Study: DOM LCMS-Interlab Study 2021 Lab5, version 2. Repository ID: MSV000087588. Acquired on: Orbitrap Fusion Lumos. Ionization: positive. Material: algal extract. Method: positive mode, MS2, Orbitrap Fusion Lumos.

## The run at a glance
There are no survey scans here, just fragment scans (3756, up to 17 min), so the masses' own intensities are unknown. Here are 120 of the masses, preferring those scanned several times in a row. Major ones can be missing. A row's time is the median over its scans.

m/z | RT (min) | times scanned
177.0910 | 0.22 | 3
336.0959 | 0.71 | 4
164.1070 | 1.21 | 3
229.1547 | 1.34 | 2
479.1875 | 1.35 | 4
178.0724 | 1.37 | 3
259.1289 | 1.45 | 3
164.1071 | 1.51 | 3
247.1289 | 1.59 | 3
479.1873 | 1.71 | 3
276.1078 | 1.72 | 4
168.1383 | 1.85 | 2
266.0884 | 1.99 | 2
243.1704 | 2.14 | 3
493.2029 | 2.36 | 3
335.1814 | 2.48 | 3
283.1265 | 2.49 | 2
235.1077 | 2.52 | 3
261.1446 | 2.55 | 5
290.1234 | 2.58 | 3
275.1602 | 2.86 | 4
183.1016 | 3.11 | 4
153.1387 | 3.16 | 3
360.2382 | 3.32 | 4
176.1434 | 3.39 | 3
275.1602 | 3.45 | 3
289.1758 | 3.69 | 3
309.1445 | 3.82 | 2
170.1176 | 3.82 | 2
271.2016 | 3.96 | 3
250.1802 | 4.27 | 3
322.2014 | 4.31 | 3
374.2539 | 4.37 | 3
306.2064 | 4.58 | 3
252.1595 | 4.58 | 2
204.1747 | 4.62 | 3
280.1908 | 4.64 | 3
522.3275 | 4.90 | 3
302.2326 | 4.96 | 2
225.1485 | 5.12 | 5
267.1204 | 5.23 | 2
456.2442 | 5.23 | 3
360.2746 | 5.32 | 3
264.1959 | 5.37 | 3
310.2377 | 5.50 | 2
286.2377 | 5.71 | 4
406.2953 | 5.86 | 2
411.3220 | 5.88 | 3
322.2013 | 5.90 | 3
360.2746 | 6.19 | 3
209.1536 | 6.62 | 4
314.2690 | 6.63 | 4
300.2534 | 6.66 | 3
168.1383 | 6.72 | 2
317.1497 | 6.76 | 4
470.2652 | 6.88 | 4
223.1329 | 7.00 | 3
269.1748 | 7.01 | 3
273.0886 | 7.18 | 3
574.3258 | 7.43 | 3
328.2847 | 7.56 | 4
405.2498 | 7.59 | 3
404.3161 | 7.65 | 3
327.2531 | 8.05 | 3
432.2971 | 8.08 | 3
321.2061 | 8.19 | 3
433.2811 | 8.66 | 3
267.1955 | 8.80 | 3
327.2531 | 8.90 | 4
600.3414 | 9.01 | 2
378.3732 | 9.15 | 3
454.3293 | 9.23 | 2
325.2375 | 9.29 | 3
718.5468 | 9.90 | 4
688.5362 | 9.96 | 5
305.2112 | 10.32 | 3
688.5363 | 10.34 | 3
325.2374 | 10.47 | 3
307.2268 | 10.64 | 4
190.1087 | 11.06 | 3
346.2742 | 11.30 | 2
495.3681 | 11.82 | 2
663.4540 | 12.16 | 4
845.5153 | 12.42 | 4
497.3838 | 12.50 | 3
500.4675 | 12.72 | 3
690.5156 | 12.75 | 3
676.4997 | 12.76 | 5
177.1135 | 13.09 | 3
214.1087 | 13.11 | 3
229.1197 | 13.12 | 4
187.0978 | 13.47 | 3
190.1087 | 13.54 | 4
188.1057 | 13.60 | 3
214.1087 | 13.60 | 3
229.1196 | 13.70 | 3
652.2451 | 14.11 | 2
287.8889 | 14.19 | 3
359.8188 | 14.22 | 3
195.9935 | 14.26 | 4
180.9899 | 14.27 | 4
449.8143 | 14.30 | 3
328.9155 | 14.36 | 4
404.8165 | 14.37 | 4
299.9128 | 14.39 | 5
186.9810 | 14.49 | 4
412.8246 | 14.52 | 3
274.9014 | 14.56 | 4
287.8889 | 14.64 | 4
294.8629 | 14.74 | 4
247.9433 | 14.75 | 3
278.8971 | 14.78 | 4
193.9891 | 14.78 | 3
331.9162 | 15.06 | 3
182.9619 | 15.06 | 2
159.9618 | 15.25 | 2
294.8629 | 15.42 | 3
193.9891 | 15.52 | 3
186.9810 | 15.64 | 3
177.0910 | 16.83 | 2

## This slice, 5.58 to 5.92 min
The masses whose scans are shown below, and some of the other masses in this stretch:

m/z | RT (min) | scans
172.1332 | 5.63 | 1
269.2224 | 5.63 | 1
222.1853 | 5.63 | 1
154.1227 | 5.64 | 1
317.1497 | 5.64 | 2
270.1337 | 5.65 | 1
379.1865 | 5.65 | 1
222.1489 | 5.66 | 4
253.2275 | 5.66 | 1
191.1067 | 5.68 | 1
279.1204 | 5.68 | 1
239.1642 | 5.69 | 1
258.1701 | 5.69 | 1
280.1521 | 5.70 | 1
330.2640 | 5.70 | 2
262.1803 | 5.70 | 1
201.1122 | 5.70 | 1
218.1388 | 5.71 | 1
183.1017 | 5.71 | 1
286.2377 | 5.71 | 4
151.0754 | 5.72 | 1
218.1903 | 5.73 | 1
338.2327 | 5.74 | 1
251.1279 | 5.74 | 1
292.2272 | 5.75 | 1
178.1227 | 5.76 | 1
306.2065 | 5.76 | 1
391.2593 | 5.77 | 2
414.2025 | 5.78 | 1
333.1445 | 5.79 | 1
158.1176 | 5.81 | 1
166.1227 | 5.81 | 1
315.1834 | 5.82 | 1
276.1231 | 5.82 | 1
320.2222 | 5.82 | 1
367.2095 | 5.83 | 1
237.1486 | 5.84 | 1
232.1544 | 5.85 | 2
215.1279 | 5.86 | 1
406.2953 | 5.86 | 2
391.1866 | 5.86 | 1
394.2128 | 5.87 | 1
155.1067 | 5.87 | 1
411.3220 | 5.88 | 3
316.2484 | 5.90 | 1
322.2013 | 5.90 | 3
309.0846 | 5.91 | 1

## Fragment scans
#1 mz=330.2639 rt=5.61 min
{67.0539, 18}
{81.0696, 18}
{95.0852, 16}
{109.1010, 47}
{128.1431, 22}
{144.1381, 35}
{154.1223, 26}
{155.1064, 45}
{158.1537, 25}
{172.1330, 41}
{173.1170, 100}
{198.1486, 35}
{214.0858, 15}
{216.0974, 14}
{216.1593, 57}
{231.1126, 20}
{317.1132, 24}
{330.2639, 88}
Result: Ion formula C18H36NO4+; adduct and structure open. Estimated probability 0.99.
Fragment ions: m/z 330.2639 C18H36NO4+ (precursor) | m/z 216.1593 C11H22NO3+ | m/z 198.1486 C11H20NO2+ | m/z 173.1170 C9H17O3+ | m/z 172.1330 C9H18NO2+ | m/z 158.1537 C9H20NO+ | m/z 155.1064 C9H15O2+ | m/z 154.1223 C9H16NO+ | m/z 144.1381 C8H18NO+ | m/z 128.1431 C8H18N+ | m/z 109.1010 C8H13+ | m/z 95.0852 C7H11+ | m/z 81.0696 C6H9+ | m/z 67.0539 C5H7+

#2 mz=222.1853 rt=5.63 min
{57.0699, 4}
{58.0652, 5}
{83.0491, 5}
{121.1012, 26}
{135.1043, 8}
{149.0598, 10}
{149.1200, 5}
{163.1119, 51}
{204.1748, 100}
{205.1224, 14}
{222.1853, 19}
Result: Ion C14H24NO+, likely [M+H]+ of C14H23NO; structure open. Estimated probability 0.99.
Fragment ions: m/z 222.1853 C14H24NO+ (precursor) | m/z 204.1748 C14H22N+ (loss of H2O) | m/z 163.1119 C11H15O+ (loss of C3H9N) | m/z 121.1012 C9H13+ | m/z 83.0491 C5H7O+ | m/z 58.0652 C3H8N+ | m/z 57.0699 C4H9+

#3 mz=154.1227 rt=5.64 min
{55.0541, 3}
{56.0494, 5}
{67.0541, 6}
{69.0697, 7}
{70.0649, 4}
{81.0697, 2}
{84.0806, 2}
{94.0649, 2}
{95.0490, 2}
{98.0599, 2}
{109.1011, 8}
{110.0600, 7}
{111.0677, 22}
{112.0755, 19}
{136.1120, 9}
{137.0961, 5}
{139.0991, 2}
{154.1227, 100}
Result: Ion formula C9H16NO+; adduct and structure open. Estimated probability 1.00.
Fragment ions: m/z 154.1227 C9H16NO+ (precursor) | m/z 137.0961 C9H13O+ (loss of NH3) | m/z 136.1120 C9H14N+ (loss of H2O) | m/z 112.0755 C6H10NO+ (loss of C3H6) | m/z 110.0600 C6H8NO+ (loss of C3H8) | m/z 109.1011 C8H13+ (loss of CH3NO) | m/z 98.0599 C5H8NO+ (loss of C4H8) | m/z 95.0490 C6H7O+ (loss of C3H9N) | m/z 94.0649 C6H8N+ (loss of C3H8O) | m/z 84.0806 C5H10N+ (loss of C4H6O) | m/z 81.0697 C6H9+ (loss of C3H7NO) | m/z 70.0649 C4H8N+ (loss of C5H8O) | m/z 69.0697 C5H9+ (loss of C4H7NO) | m/z 67.0541 C5H7+ (loss of C4H9NO) | m/z 56.0494 C3H6N+ (loss of C6H10O) | m/z 55.0541 C4H7+ (loss of C5H9NO)

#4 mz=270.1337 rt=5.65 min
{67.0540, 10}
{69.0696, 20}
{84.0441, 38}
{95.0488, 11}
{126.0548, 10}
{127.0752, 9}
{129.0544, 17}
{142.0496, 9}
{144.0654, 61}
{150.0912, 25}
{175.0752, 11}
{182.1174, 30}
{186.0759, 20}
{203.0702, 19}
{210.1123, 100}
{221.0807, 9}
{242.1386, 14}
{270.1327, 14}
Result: Ion formula C13H20NO5+; adduct and structure open. Estimated probability 0.99. Likely class: Carboxylic acids and derivatives.
Fragment ions: m/z 270.1327 C13H20NO5+ (precursor) | m/z 242.1386 C12H20NO4+ (loss of CO) | m/z 221.0807 C12H13O4+ | m/z 210.1123 C11H16NO3+ (loss of C2H4O2) | m/z 203.0702 C12H11O3+ | m/z 186.0759 C8H12NO4+ (loss of C5H8O) | m/z 182.1174 C10H16NO2+ (loss of C3H4O3) | m/z 175.0752 C11H11O2+ | m/z 150.0912 C9H12NO+ | m/z 144.0654 C6H10NO3+ | m/z 142.0496 C6H8NO3+ | m/z 129.0544 C6H9O3+ | m/z 127.0752 C7H11O2+ | m/z 126.0548 C6H8NO2+ | m/z 95.0488 C6H7O+ | m/z 84.0441 C4H6NO+ | m/z 69.0696 C5H9+ | m/z 67.0540 C5H7+

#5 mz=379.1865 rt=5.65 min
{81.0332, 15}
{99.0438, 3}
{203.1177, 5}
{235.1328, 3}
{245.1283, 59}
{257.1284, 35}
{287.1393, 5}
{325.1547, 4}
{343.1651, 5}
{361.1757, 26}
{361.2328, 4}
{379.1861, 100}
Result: Ion C19H27N2O6+, likely [M+H]+ of C19H26N2O6; structure open. Estimated probability 0.94.
Fragment ions: m/z 379.1861 C19H27N2O6+ (precursor) | m/z 361.1757 C19H25N2O5+ (loss of H2O) | m/z 343.1651 C19H23N2O4+ (loss of 2 H2O) | m/z 325.1547 C19H21N2O3+ (loss of 3 H2O) | m/z 287.1393 C16H19N2O3+ (loss of C3H8O3) | m/z 257.1284 C15H17N2O2+ | m/z 245.1283 C14H17N2O2+ | m/z 235.1328 C14H19O3+ | m/z 203.1177 C12H15N2O+ | m/z 99.0438 C5H7O2+ | m/z 81.0332 C5H5O+
Chance of each structure for C19H26N2O6 [M+H]+: Cc1cc2c3c(c1C)C(C)CCn3c(=O)c(=O)n2CC(O)C(O)C(O)CO 43% | CC(O)C(O)C(O)C(O)C1N2CC3(C)CN1CC1(C=C(C=O)C(=O)C=C31)C2 (in silico) 5% | not listed 52%

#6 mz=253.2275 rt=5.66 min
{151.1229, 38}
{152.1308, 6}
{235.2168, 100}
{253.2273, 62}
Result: Ion C15H29N2O+, likely [M+H]+ of C15H28N2O; structure open. Estimated probability 0.96.
Fragment ions: m/z 253.2273 C15H29N2O+ (precursor) | m/z 235.2168 C15H27N2+ (loss of H2O) | m/z 151.1229 C9H15N2+

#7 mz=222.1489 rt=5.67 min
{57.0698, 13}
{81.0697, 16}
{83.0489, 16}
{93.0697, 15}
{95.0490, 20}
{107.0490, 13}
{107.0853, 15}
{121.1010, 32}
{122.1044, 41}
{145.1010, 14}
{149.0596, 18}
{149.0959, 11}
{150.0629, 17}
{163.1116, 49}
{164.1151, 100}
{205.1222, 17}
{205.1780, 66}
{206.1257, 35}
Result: Ion formula C13H20NO2+; adduct and structure open. This scan alone may not settle the call. Estimated probability 0.97.
Fragment ions: m/z 205.1222 C13H17O2+ (loss of NH3) | m/z 163.1116 C11H15O+ (loss of C2H5NO) | m/z 149.0959 C10H13O+ (loss of C3H7NO) | m/z 149.0596 C9H9O2+ (loss of C4H11N) | m/z 145.1010 C11H13+ (loss of C2H7NO2) | m/z 121.1010 C9H13+ | m/z 107.0853 C8H11+ | m/z 107.0490 C7H7O+ | m/z 95.0490 C6H7O+ | m/z 93.0697 C7H9+ | m/z 83.0489 C5H7O+ | m/z 81.0697 C6H9+ | m/z 57.0698 C4H9+

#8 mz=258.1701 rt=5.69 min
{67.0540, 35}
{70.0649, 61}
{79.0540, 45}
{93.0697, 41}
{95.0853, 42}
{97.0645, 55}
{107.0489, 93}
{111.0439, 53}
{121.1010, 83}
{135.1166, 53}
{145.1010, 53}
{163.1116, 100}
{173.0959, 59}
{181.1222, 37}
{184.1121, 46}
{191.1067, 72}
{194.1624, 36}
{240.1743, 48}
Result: Ion formula C13H24NO4+; adduct and structure open. Estimated probability 1.00.
Fragment ions: m/z 191.1067 C12H15O2+ | m/z 181.1222 C11H17O2+ (loss of C2H7NO2) | m/z 173.0959 C12H13O+ | m/z 163.1116 C11H15O+ | m/z 145.1010 C11H13+ | m/z 135.1166 C10H15+ | m/z 121.1010 C9H13+ | m/z 111.0439 C6H7O2+ | m/z 107.0489 C7H7O+ | m/z 97.0645 C6H9O+ | m/z 95.0853 C7H11+ | m/z 93.0697 C7H9+ | m/z 79.0540 C6H7+ | m/z 67.0540 C5H7+

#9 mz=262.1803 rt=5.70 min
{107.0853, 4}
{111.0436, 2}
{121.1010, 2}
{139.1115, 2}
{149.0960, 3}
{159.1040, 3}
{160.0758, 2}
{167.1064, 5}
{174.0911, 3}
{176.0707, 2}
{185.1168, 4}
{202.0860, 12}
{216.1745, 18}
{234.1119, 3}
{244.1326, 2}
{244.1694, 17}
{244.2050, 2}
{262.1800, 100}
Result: Ion formula C16H24NO2+; adduct and structure open. Estimated probability 0.99.
Fragment ions: m/z 262.1800 C16H24NO2+ (precursor) | m/z 244.1694 C16H22NO+ (loss of H2O) | m/z 216.1745 C15H22N+ (loss of CH2O2) | m/z 176.0707 C10H10NO2+ (loss of C6H14) | m/z 174.0911 C11H12NO+ (loss of C5H12O) | m/z 167.1064 C10H15O2+ (loss of C6H9N) | m/z 160.0758 C10H10NO+ | m/z 159.1040 C11H13N+• | m/z 149.0960 C10H13O+ | m/z 139.1115 C9H15O+ | m/z 121.1010 C9H13+ | m/z 111.0436 C6H7O2+ | m/z 107.0853 C8H11+

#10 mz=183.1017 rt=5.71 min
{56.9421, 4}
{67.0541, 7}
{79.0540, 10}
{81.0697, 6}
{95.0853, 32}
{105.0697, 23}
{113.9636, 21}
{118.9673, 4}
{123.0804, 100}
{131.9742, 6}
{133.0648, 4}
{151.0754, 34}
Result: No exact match. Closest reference: 2,6-Dimethoxy-4-methylphenol, COc1cc(C)cc(OC)c1O ([M+H]+ 169.0859), shifted by +14.0157 (+CH2). That gives C10H14O3 ([M+H]+). Treat the relationship as a lead only.
Fragment ions: m/z 151.0754 C9H11O2+ (loss of CH4O) | m/z 123.0804 C8H11O+ (loss of C2H4O2) | m/z 105.0697 C8H9+ (loss of C2H6O3) | m/z 95.0853 C7H11+ (loss of C3H4O3) | m/z 81.0697 C6H9+ | m/z 79.0540 C6H7+ | m/z 67.0541 C5H7+

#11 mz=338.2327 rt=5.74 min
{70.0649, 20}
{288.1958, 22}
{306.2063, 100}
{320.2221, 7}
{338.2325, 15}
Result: Ion C19H32NO4+, likely [M+H]+ of C19H31NO4; structure open. Estimated probability 0.96.
Fragment ions: m/z 338.2325 C19H32NO4+ (precursor) | m/z 320.2221 C19H30NO3+ (loss of H2O) | m/z 306.2063 C18H28NO3+ (loss of CH4O) | m/z 288.1958 C18H26NO2+ | m/z 70.0649 C4H8N+
Chance of each structure for C19H31NO4 [M+H]+: CCCCCC(O)C=Cc1ocnc1CCCCCCC(=O)OC 51% | not listed 49%

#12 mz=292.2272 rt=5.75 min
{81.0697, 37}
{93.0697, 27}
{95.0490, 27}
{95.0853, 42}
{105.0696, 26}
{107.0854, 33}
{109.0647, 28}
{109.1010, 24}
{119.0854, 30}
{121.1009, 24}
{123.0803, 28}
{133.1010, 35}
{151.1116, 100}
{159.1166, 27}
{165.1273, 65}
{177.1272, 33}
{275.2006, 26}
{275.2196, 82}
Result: Ion C18H30NO2+, likely [M+NH4]+ of C18H26O2; structure open. Estimated probability 0.85.
Fragment ions: m/z 275.2006 C18H27O2+ (loss of NH3) | m/z 177.1272 C12H17O+ | m/z 165.1273 C11H17O+ | m/z 159.1166 C12H15+ | m/z 151.1116 C10H15O+ | m/z 133.1010 C10H13+ | m/z 123.0803 C8H11O+ | m/z 121.1009 C9H13+ | m/z 119.0854 C9H11+ | m/z 109.1010 C8H13+ | m/z 109.0647 C7H9O+ | m/z 107.0854 C8H11+ | m/z 105.0696 C8H9+ | m/z 95.0853 C7H11+ | m/z 95.0490 C6H7O+ | m/z 93.0697 C7H9+ | m/z 81.0697 C6H9+

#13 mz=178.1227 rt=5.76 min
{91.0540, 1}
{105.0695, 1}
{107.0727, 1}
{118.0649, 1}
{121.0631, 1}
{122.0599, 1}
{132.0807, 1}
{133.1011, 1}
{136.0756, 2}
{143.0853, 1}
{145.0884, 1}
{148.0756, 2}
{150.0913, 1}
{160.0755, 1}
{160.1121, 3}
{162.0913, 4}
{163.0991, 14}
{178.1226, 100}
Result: Ion formula C11H16NO+; adduct and structure open. Estimated probability 1.00.
Fragment ions: m/z 178.1226 C11H16NO+ (precursor) | m/z 163.0991 C10H13NO+• | m/z 162.0913 C10H12NO+ (loss of CH4) | m/z 160.1121 C11H14N+ (loss of H2O) | m/z 150.0913 C9H12NO+ (loss of C2H4) | m/z 148.0756 C9H10NO+ (loss of C2H6) | m/z 143.0853 C11H11+ (loss of H2O + NH3) | m/z 136.0756 C8H10NO+ (loss of C3H6) | m/z 133.1011 C10H13+ (loss of CH3NO) | m/z 132.0807 C9H10N+ (loss of C2H6O) | m/z 122.0599 C7H8NO+ (loss of C4H8) | m/z 118.0649 C8H8N+ (loss of C3H8O) | m/z 105.0695 C8H9+ (loss of C3H7NO) | m/z 91.0540 C7H7+ (loss of C4H9NO)

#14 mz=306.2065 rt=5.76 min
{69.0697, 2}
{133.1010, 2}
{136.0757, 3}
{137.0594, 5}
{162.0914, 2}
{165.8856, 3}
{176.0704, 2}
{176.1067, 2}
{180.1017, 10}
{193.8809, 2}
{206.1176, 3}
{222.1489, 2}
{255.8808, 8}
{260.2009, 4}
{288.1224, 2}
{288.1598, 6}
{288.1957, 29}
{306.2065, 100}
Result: Ion formula C18H28NO3+; adduct and structure open. Estimated probability 0.98.
Fragment ions: m/z 306.2065 C18H28NO3+ (precursor) | m/z 288.1957 C18H26NO2+ (loss of H2O) | m/z 260.2009 C17H26NO+ (loss of CH2O2) | m/z 222.1489 C13H20NO2+ (loss of C5H8O) | m/z 206.1176 C12H16NO2+ | m/z 180.1017 C10H14NO2+ | m/z 176.1067 C11H14NO+ | m/z 176.0704 C10H10NO2+ | m/z 162.0914 C10H12NO+ | m/z 137.0594 C8H9O2+ | m/z 136.0757 C8H10NO+ | m/z 133.1010 C10H13+ | m/z 69.0697 C5H9+

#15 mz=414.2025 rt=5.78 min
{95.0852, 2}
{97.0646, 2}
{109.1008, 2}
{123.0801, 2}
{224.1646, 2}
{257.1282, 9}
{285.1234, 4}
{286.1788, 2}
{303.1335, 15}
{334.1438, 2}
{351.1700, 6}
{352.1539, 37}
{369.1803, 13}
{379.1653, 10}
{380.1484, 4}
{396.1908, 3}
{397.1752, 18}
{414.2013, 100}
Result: Ion formula C22H28N3O5+; adduct and structure open. Estimated probability 0.99.
Fragment ions: m/z 414.2013 C22H28N3O5+ (precursor) | m/z 397.1752 C22H25N2O5+ (loss of NH3) | m/z 396.1908 C22H26N3O4+ (loss of H2O) | m/z 379.1653 C22H23N2O4+ (loss of H2O + NH3) | m/z 369.1803 C21H25N2O4+ (loss of CH3NO) | m/z 352.1539 C21H22NO4+ (loss of CH6N2O) | m/z 351.1700 C21H23N2O3+ (loss of CH5NO2) | m/z 334.1438 C21H20NO3+ | m/z 303.1335 C16H19N2O4+ | m/z 286.1788 C18H24NO2+ | m/z 285.1234 C16H17N2O3+ | m/z 257.1282 C15H17N2O2+ | m/z 224.1646 C13H22NO2+ | m/z 123.0801 C8H11O+ | m/z 109.1008 C8H13+ | m/z 97.0646 C6H9O+ | m/z 95.0852 C7H11+

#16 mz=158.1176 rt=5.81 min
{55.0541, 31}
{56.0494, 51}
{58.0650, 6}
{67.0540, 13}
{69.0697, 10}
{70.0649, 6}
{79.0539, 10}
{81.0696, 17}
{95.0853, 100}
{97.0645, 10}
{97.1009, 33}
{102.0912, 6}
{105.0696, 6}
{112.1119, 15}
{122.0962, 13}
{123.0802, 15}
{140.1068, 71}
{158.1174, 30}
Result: Ion formula C8H16NO2+; adduct and structure open. Estimated probability 1.00.
Fragment ions: m/z 158.1174 C8H16NO2+ (precursor) | m/z 140.1068 C8H14NO+ (loss of H2O) | m/z 123.0802 C8H11O+ (loss of H2O + NH3) | m/z 122.0962 C8H12N+ (loss of 2 H2O) | m/z 112.1119 C7H14N+ (loss of CH2O2) | m/z 105.0696 C8H9+ (loss of 2 H2O + NH3) | m/z 102.0912 C5H12NO+ (loss of C3H4O) | m/z 97.1009 C7H13+ (loss of CH3NO2) | m/z 97.0645 C6H9O+ (loss of C2H7NO) | m/z 95.0853 C7H11+ (loss of CH5NO2) | m/z 81.0696 C6H9+ (loss of C2H7NO2) | m/z 79.0539 C6H7+ | m/z 70.0649 C4H8N+ (loss of C4H8O2) | m/z 69.0697 C5H9+ (loss of C3H7NO2) | m/z 67.0540 C5H7+ (loss of C3H9NO2) | m/z 58.0650 C3H8N+ | m/z 56.0494 C3H6N+ | m/z 55.0541 C4H7+

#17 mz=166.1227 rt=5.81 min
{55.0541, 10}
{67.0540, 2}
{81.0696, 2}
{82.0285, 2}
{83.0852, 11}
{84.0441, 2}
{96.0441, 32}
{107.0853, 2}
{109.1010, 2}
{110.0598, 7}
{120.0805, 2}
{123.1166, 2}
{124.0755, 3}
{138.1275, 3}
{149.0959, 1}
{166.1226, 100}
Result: Ion formula C10H16NO+; adduct and structure open. Estimated probability 1.00.
Fragment ions: m/z 166.1226 C10H16NO+ (precursor) | m/z 149.0959 C10H13O+ (loss of NH3) | m/z 138.1275 C9H16N+ (loss of CO) | m/z 124.0755 C7H10NO+ (loss of C3H6) | m/z 123.1166 C9H15+ (loss of HNCO) | m/z 120.0805 C8H10N+ (loss of C2H6O) | m/z 110.0598 C6H8NO+ (loss of C4H8) | m/z 109.1010 C8H13+ (loss of C2H3NO) | m/z 107.0853 C8H11+ (loss of C2H5NO) | m/z 96.0441 C5H6NO+ (loss of C5H10) | m/z 84.0441 C4H6NO+ (loss of C6H10) | m/z 83.0852 C6H11+ (loss of C4H5NO) | m/z 82.0285 C4H4NO+ (loss of C6H12) | m/z 81.0696 C6H9+ (loss of C4H7NO) | m/z 67.0540 C5H7+ (loss of C5H9NO) | m/z 55.0541 C4H7+

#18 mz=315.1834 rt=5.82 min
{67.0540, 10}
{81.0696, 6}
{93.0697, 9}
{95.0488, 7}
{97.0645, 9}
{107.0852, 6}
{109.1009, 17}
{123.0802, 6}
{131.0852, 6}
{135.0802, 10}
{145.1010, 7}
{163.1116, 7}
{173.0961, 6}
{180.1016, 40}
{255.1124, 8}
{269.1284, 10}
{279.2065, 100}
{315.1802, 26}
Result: Losses from the precursor: HCl to 279.2065. Fragments with one fitting formula: 163.1116 C11H15O+, 145.1010 C11H13+, 135.0802 C9H11O+, 131.0852 C10H11+, 123.0802 C8H11O+, 109.1009 C8H13+, 107.0852 C8H11+, 97.0645 C6H9O+, 95.0488 C6H7O+, 93.0697 C7H9+, 81.0696 C6H9+, 67.0540 C5H7+. No confident formula. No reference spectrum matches.

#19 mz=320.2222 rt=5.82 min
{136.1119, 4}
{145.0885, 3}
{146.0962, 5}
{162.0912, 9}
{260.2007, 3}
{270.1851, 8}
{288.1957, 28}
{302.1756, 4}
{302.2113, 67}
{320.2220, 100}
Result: Comes out with scan 11, and the two masses fit one molecule, C19H31NO4, as [M+H]+ there and [M+H-H2O]+ here. The ion is then C19H30NO3+.
Fragment ions: m/z 320.2220 C19H30NO3+ (precursor) | m/z 302.2113 C19H28NO2+ (loss of H2O) | m/z 288.1957 C18H26NO2+ (loss of CH4O) | m/z 270.1851 C18H24NO+ | m/z 260.2007 C17H26NO+ (loss of C2H4O2) | m/z 162.0912 C10H12NO+ | m/z 146.0962 C10H12N+ | m/z 136.1119 C9H14N+

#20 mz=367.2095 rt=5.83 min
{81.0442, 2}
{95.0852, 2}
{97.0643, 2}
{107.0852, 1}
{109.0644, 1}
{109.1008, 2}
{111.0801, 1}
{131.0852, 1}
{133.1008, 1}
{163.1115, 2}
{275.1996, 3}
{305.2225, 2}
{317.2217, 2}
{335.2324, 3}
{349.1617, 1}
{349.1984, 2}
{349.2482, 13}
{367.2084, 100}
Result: Best ion formula, uncertain: C18H32NaO6+. The call may need more than this one scan.

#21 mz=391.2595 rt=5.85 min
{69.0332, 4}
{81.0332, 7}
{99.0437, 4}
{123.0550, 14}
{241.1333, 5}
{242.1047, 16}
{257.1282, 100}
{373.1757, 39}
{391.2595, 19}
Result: Best ion formula, uncertain: C22H35N2O4+. This scan alone may not settle the call. Much of the strong signal is not assigned to this ion.

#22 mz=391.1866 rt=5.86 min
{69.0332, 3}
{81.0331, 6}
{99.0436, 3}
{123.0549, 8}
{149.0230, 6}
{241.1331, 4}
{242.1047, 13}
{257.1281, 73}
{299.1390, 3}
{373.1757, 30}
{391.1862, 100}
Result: Ion C20H27N2O6+, likely [M+H]+ of C20H26N2O6; structure open. Estimated probability 0.77.
Fragment ions: m/z 391.1862 C20H27N2O6+ (precursor) | m/z 373.1757 C20H25N2O5+ (loss of H2O) | m/z 299.1390 C17H19N2O3+ (loss of C3H8O3) | m/z 257.1281 C15H17N2O2+ | m/z 242.1047 C14H14N2O2+• | m/z 241.1331 C15H17N2O+ | m/z 149.0230 C8H5O3+ | m/z 123.0549 C6H7N2O+ | m/z 99.0436 C5H7O2+ | m/z 81.0331 C5H5O+ | m/z 69.0332 C4H5O+

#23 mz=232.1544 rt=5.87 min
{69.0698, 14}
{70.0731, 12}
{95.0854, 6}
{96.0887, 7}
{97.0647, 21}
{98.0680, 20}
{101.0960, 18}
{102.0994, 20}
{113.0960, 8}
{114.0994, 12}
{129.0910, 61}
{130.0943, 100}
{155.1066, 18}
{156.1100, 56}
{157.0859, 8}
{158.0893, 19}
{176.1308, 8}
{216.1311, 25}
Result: Ion C11H22NO4+, likely [M+NH4]+ of C11H18O4; structure open. Much of the strong signal is not assigned to this ion.

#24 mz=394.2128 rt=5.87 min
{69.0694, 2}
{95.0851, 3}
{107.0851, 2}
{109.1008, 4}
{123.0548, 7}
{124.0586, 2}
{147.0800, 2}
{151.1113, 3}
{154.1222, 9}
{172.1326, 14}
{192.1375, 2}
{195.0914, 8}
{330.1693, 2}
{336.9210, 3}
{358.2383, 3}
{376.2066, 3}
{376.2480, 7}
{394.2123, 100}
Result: Candidate ion formulas, none certain: C23H28N3O3+, score 0.69. The first would be C23H27N3O3 as [M+H]+. Under C23H28N3O3+: assigned ions: 195.0914 C13H11N2+, 192.1375 C12H18NO+, 172.1326 C9H18NO2+, 154.1222 C9H16NO+, 151.1113 C10H15O+, 147.0800 C10H11O+, 123.0548 C6H7N2O+, 109.1008 C8H13+, 107.0851 C8H11+, 95.0851 C7H11+, 69.0694 C5H9+. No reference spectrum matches.

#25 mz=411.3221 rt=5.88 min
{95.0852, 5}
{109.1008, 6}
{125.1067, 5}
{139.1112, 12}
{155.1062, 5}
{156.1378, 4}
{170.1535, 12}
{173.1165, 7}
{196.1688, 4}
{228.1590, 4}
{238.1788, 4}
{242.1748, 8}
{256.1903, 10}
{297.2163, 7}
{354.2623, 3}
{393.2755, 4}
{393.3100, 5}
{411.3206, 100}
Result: Best ion formula, uncertain: C23H43N2O4+. This scan alone may not settle the call. Estimated probability 0.75.
Fragment ions: m/z 411.3206 C23H43N2O4+ (precursor) | m/z 393.3100 C23H41N2O3+ (loss of H2O) | m/z 354.2623 C20H36NO4+ (loss of C3H7N) | m/z 297.2163 C16H29N2O3+ | m/z 256.1903 C14H26NO3+ | m/z 242.1748 C13H24NO3+ | m/z 238.1788 C14H24NO2+ | m/z 228.1590 C12H22NO3+ | m/z 196.1688 C12H22NO+ | m/z 173.1165 C9H17O3+ | m/z 170.1535 C10H20NO+ | m/z 156.1378 C9H18NO+ | m/z 155.1062 C9H15O2+ | m/z 139.1112 C9H15O+ | m/z 125.1067 C7H13N2+ | m/z 109.1008 C8H13+ | m/z 95.0852 C7H11+

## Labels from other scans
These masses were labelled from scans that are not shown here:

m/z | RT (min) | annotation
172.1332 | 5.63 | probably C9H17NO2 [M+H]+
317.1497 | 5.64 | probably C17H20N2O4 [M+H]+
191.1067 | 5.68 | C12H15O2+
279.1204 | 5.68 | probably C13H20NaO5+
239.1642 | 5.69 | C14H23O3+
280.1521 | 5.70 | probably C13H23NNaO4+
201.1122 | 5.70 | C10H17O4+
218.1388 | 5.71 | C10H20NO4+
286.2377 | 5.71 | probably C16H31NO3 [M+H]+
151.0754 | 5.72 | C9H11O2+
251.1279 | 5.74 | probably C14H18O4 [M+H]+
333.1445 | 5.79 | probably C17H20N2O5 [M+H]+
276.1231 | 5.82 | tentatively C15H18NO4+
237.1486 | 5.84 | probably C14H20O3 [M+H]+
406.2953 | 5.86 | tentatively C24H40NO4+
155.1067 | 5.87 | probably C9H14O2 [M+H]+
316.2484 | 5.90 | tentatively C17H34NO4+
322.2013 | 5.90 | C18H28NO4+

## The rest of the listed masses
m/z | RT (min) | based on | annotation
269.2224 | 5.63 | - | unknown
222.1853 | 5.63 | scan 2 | probably C14H23NO [M+H]+
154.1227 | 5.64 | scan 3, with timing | probably [M+H-H2O]+ of the molecule that gives 172.1332 (C9H17NO2)
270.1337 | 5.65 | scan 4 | C13H20NO5+
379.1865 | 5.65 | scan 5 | probably C19H26N2O6 [M+H]+
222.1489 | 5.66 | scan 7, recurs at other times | probably C13H20NO2+ (perhaps background, or a peak's tail)
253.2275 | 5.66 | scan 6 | probably C15H28N2O [M+H]+
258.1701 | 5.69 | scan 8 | C13H24NO4+
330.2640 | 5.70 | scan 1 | C18H36NO4+
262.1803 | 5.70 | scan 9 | C16H24NO2+
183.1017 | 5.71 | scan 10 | probably C10H14O3 [M+H]+
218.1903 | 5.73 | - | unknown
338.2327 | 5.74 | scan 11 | probably C19H31NO4 [M+H]+
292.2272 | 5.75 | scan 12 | probably C18H26O2 [M+NH4]+
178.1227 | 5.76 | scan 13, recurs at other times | C11H16NO+ (perhaps background, or a peak's tail)
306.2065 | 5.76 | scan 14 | C18H28NO3+
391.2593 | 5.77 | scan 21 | tentatively C22H35N2O4+ (the spectrum may be mixed)
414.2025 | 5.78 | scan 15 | C22H28N3O5+
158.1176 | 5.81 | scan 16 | C8H16NO2+
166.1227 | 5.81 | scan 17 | C10H16NO+
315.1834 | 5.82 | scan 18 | unknown
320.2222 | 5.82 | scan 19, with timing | probably [M+H-H2O]+ of the molecule that gives 338.2327 (C19H31NO4)
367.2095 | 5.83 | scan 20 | tentatively C18H32NaO6+
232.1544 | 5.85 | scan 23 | probably C11H18O4 [M+NH4]+ (the spectrum may be mixed)
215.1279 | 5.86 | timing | probably [M+H]+ of the molecule that gives 232.1544 (C11H18O4)
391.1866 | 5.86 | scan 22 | probably C20H26N2O6 [M+H]+
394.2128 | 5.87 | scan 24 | unknown
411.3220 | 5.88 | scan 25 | tentatively C23H43N2O4+
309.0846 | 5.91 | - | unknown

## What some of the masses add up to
- At 5.63 min, 2 masses probably come from one molecule, C9H17NO2: 172.1332 [M+H]+ and 154.1227 [M+H-H2O]+.
- At 5.74 min, 2 masses probably come from one molecule, C19H31NO4: 338.2327 [M+H]+ and 320.2222 [M+H-H2O]+.
- At 5.85 min, 2 masses probably come from one molecule, C11H18O4: 232.1544 [M+NH4]+ and 215.1279 [M+H]+.